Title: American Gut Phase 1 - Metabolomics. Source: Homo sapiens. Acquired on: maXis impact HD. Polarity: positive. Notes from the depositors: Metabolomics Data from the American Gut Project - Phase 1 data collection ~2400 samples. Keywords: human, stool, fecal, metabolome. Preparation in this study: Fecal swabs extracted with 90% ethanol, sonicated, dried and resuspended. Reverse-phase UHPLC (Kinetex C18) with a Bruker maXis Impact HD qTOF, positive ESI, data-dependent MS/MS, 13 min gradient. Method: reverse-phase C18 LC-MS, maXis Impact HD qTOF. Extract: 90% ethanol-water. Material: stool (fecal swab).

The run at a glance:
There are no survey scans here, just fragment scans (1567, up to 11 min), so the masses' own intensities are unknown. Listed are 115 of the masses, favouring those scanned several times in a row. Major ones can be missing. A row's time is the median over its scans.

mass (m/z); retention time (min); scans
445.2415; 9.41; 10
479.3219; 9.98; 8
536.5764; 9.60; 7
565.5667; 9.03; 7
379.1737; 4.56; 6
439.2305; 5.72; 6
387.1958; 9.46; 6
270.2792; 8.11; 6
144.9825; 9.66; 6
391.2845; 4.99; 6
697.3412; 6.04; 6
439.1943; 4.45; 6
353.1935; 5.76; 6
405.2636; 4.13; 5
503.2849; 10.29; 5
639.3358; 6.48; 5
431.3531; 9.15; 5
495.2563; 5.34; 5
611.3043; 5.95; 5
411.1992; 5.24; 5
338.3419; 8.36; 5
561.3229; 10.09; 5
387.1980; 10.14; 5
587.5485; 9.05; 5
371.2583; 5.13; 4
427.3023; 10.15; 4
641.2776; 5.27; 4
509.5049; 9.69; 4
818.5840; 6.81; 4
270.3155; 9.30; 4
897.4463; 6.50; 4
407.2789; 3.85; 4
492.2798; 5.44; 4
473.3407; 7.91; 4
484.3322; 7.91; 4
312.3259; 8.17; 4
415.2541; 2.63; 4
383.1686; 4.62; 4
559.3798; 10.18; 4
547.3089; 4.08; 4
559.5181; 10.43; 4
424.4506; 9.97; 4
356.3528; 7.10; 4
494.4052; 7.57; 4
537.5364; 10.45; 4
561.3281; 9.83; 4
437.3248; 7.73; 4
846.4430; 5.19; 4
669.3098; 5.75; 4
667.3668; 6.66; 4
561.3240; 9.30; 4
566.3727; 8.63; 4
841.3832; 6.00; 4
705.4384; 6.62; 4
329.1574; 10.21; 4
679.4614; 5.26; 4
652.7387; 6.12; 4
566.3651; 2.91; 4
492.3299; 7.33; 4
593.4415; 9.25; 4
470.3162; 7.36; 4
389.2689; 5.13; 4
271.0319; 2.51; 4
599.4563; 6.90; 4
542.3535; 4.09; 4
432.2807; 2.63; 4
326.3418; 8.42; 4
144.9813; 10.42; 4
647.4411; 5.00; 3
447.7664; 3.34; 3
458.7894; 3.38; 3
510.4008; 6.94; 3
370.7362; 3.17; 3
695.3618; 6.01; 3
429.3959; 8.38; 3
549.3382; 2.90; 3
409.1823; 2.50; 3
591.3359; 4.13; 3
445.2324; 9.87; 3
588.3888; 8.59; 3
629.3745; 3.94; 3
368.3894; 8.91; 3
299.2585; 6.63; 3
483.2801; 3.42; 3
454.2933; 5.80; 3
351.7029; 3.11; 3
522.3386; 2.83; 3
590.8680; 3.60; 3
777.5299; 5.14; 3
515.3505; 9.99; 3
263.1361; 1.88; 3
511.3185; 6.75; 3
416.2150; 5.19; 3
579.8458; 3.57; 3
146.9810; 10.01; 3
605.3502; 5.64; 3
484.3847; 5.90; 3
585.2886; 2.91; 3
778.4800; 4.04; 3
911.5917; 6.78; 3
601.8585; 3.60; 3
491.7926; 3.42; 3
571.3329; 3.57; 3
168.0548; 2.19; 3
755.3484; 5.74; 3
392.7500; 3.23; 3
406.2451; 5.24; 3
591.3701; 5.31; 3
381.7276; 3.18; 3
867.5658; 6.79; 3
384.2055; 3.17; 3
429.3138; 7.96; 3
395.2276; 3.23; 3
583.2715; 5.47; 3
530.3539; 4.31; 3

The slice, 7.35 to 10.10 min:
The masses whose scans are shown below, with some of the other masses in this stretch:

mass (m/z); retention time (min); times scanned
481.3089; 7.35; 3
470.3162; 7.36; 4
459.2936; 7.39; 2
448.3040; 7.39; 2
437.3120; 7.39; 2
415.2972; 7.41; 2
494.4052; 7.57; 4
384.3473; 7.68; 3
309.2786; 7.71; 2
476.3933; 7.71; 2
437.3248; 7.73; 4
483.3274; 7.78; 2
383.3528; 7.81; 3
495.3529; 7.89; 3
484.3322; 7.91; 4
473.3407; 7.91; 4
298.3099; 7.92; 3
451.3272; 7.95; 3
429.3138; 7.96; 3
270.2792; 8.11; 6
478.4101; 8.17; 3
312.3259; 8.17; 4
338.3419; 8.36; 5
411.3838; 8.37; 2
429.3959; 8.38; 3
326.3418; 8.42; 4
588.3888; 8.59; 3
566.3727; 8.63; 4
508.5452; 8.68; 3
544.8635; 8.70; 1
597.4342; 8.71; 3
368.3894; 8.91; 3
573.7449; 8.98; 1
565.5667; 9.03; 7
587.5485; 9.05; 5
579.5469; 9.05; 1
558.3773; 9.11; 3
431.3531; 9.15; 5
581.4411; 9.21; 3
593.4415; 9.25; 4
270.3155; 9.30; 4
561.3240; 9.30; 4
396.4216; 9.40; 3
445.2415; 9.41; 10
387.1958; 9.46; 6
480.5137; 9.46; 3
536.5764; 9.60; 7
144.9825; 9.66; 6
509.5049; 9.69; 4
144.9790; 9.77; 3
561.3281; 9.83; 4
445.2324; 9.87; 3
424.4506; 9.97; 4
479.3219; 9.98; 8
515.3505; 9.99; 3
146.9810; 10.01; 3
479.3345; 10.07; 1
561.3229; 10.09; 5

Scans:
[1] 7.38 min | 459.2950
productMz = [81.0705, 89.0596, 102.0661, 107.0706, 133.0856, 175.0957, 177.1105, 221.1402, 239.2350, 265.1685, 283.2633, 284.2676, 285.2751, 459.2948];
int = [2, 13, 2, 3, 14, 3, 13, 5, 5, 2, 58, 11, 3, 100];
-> Mass differences fit C6H8O6 to 283.2633. Fragments with one fitting formula: 89.0596 C4H9O2+. No confident formula. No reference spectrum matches.

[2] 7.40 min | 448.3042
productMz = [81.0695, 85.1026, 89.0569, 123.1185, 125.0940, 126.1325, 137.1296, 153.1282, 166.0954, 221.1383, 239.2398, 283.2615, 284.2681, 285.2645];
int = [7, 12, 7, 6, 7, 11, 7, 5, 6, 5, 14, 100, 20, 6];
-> The ion is C26H42NO5+. A better scan would help confirm this.
Peak assignments: 81.0695 = C6H9+; 283.2615 = C18H35O2+

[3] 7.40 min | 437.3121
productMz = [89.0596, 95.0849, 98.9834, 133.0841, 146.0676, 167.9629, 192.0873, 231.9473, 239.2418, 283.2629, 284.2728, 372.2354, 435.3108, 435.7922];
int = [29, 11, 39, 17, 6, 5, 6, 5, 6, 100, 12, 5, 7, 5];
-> Ion formula probably C22H45O8+. A better scan would help confirm this.
Peak assignments: 89.0596 = C4H9O2+; 95.0849 = C7H11+; 283.2629 = C18H35O2+

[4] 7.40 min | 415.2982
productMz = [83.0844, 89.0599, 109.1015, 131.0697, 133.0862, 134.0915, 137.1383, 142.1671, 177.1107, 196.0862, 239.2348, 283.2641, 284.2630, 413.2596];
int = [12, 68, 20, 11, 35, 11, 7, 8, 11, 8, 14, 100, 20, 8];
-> Fragments with one fitting formula: 133.0862 C6H13O3+, 109.1015 C8H13+, 89.0599 C4H9O2+, 83.0844 C6H11+. No confident formula. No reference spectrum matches.

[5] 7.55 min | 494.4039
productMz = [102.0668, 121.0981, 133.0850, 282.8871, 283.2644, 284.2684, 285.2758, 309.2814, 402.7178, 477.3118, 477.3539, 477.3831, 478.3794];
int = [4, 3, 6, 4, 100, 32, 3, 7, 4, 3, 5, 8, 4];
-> The ion is C26H56NO7+. Much of the strong signal is not assigned to this ion.

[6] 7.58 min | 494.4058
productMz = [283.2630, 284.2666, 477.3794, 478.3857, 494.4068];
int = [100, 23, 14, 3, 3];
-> The ion is C26H56NO7+. Much of the strong signal is not assigned to this ion.

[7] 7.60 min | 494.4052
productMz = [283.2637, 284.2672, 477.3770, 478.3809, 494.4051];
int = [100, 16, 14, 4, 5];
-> The ion is C26H56NO7+. Much of the strong signal is not assigned to this ion.

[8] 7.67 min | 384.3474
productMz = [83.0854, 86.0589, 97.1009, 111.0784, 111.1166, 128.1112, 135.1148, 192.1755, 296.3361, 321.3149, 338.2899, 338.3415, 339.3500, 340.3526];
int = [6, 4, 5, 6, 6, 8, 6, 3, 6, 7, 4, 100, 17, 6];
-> C23H46NO3+; most likely C23H45NO3 as [M+H]+. No structure assigned.
Ranked candidates for C23H45NO3 [M+H]+: 2-amino-8-oxotricosanoic acid, CCCCCCCCCCCCCCCC(=O)CCCCCC(N)C(=O)O: 13%; 23-amino-23-oxotricosanoic acid, NC(=O)CCCCCCCCCCCCCCCCCCCCCC(=O)O: 6%; other: 81%
Peak assignments: 83.0854 = C6H11+; 97.1009 = C7H13+; 111.1166 = C8H15+; 321.3149 = C22H41O+; 338.3415 = C22H44NO+

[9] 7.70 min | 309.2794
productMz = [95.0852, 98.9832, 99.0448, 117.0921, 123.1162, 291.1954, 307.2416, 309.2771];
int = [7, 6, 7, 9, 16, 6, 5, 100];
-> Ion formula probably C20H37O2+.
Ranked candidates for C20H36O2 [M+H]+: CCCC(O)COC1CC(C)(C)C2CCC3(C)CCCC12C3: 29%; CCCC(CO)OC1CC(C)(C)C2CCC3(C)CCCC12C3: 20%; CCC1(OC(=O)C(C)(CC(C)C)C(C)(C)C)CC2CCC1C2: 4%; other: 47%
Peak assignments: 95.0852 = C7H11+; 99.0448 = C5H7O2+; 123.1162 = C9H15+; 309.2771 = C20H37O2+ (precursor)

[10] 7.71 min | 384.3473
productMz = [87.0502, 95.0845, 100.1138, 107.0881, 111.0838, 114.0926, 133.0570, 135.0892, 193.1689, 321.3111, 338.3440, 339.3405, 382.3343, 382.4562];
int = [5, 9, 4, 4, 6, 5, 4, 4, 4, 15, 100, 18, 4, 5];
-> Ion formula probably C23H46NO3+.

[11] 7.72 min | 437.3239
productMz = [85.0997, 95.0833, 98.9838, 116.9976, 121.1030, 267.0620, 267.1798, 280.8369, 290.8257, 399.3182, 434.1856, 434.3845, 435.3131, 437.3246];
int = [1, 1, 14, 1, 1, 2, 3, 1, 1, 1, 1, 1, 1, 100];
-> Ion formula probably C24H46NaO5+. This ion alone may not settle the call.

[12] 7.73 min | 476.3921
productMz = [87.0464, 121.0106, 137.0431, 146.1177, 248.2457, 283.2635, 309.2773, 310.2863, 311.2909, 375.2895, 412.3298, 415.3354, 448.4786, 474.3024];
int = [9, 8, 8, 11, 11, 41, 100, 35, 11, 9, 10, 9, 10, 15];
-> Ion formula probably C26H54NO6+. A better scan would help confirm this. Much of the strong signal is not assigned to this ion.

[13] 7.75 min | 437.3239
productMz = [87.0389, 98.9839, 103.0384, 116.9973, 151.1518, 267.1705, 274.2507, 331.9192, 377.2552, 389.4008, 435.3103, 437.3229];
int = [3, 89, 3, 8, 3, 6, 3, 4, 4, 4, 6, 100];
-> Ion formula probably C24H46NaO5+. This ion alone may not settle the call.

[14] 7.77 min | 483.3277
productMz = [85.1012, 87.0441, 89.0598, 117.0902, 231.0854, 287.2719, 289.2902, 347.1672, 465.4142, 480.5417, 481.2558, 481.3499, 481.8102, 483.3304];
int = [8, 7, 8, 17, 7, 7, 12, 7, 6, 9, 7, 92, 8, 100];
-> Fragments with one fitting formula: 89.0598 C4H9O2+, 87.0441 C4H7O2+, 85.1012 C6H13+. No confident formula. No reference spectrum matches.

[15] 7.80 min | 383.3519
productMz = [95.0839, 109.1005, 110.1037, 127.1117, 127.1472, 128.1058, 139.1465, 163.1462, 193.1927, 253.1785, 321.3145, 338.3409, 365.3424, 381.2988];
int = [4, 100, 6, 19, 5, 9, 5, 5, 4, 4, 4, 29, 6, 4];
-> C24H47O3+; most likely C24H46O3 as [M+H]+. No structure assigned.
Peak assignments: 109.1005 = C8H13+; 127.1117 = C8H15O+; 127.1472 = C9H19+; 365.3424 = C24H45O2+

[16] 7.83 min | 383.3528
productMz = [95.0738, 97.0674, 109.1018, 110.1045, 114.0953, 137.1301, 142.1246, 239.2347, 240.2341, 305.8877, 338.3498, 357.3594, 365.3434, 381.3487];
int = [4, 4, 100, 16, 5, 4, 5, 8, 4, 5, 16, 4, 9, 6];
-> Ion formula probably C24H47O3+.
Peak assignments: 109.1018 = C8H13+

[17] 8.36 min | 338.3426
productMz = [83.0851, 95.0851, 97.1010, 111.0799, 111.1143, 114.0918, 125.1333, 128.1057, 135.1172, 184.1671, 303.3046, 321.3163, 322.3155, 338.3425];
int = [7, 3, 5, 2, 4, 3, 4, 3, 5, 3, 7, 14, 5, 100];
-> C22H44NO+; most likely C22H43NO as [M+H]+. No structure assigned. Likely class: Fatty Acyls.
Peak assignments: 83.0851 = C6H11+; 95.0851 = C7H11+; 97.1010 = C7H13+; 111.0799 = C7H11O+; 114.0918 = C6H12NO+; 135.1172 = C10H15+; 303.3046 = C22H39+; 321.3163 = C22H41O+; 338.3425 = C22H44NO+ (precursor)

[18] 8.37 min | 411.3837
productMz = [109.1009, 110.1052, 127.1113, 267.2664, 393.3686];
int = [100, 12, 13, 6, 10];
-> The ion is C26H51O3+. Likely class: Fatty Acyls.
Peak assignments: 109.1009 = C8H13+; 127.1113 = C8H15O+; 267.2664 = C18H35O+

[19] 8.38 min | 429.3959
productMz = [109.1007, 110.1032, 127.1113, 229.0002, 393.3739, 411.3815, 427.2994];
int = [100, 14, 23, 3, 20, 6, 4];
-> C26H53O4+; most likely C26H52O4 as [M+H]+. No structure assigned. Likely class: Fatty Acyls.
Peak assignments: 109.1007 = C8H13+; 127.1113 = C8H15O+; 393.3739 = C26H49O2+; 411.3815 = C26H51O3+

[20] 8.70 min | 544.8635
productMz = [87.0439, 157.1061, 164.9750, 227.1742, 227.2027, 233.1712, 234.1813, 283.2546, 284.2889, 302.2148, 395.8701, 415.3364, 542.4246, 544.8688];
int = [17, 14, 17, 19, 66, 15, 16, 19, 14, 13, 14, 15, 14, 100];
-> Fragments with one fitting formula: 87.0439 C4H7O2+. No confident formula. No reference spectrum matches.

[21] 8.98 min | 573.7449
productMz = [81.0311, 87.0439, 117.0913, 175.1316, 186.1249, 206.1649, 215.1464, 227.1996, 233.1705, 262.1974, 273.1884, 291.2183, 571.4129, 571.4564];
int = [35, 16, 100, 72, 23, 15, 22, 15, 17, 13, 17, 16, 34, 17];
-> Fragments with one fitting formula: 117.0913 C6H13O2+, 87.0439 C4H7O2+. No confident formula. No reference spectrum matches.

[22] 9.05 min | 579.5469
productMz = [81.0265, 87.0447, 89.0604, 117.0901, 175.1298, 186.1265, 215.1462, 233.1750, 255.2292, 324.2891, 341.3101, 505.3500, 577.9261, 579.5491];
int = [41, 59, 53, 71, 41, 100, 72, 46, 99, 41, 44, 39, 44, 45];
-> Fragments with one fitting formula: 89.0604 C4H9O2+, 87.0447 C4H7O2+. No confident formula. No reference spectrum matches.

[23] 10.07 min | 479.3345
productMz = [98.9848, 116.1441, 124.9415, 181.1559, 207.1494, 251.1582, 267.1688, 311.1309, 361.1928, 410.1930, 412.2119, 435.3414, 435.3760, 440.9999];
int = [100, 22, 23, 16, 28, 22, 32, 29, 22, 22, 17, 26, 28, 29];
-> Fragments with one fitting formula: 116.1441 C7H18N+. No confident formula. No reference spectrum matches.

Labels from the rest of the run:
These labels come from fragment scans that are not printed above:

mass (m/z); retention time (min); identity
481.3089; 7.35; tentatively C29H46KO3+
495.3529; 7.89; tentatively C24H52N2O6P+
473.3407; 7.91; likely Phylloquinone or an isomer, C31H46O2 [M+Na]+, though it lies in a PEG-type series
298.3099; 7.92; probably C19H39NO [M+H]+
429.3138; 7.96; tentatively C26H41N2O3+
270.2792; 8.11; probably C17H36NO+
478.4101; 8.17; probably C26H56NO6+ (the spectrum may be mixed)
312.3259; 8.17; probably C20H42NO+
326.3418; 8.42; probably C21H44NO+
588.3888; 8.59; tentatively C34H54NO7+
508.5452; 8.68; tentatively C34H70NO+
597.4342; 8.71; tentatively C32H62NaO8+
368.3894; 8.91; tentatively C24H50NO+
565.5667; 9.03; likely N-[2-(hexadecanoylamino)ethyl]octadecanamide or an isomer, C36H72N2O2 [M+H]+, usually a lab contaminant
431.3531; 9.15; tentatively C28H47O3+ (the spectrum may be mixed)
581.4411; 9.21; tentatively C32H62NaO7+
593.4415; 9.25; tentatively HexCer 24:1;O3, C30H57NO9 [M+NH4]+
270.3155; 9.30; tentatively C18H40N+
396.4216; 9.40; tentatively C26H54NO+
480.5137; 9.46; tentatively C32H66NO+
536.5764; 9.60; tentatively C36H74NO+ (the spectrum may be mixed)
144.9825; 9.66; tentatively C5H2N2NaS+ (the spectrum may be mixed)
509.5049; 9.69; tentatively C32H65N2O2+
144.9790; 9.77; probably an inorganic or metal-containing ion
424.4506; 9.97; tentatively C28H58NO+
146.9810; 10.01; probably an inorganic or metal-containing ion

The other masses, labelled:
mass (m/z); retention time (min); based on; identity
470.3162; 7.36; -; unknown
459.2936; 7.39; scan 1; unknown
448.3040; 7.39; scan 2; probably C26H42NO5+
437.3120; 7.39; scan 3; tentatively C22H45O8+
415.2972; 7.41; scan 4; unknown
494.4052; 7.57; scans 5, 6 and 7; probably C26H56NO7+ (the spectrum may be mixed)
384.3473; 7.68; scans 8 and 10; probably C23H45NO3 [M+H]+
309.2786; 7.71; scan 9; tentatively C20H37O2+
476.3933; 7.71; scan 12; tentatively C26H54NO6+ (the spectrum may be mixed)
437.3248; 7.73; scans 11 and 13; tentatively C24H46NaO5+
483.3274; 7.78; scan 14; unknown
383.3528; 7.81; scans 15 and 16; probably C24H46O3 [M+H]+
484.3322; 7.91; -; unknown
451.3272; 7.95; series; probably a PEG-type polymer or detergent, one of a series 44.026 Da apart in neutral mass
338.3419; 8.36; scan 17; probably C22H43NO [M+H]+
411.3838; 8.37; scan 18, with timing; probably [M+H-H2O]+ of the molecule that gives 429.3959 (C26H52O4)
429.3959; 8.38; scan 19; probably C26H52O4 [M+H]+
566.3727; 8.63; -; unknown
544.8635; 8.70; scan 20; unknown
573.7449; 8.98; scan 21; unknown
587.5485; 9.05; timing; probably [M+Na]+ of the molecule that gives 565.5667 (likely N-[2-(hexadecanoylamino)ethyl]octadecanamide or an isomer), usually a lab contaminant
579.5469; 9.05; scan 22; unknown
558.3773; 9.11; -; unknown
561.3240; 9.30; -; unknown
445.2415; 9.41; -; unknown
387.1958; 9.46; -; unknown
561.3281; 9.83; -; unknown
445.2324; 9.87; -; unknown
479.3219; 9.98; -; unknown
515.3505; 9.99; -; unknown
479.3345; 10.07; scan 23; unknown
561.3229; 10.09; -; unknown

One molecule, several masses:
- At 8.38 min, 2 masses probably come from one molecule, C26H52O4: 429.3959 [M+H]+ and 411.3838 [M+H-H2O]+.
- At 9.03 min, 2 masses probably come from one molecule, likely N-[2-(hexadecanoylamino)ethyl]octadecanamide or an isomer (C36H72N2O2), usually a lab contaminant: 565.5667 [M+H]+ and 587.5485 [M+Na]+.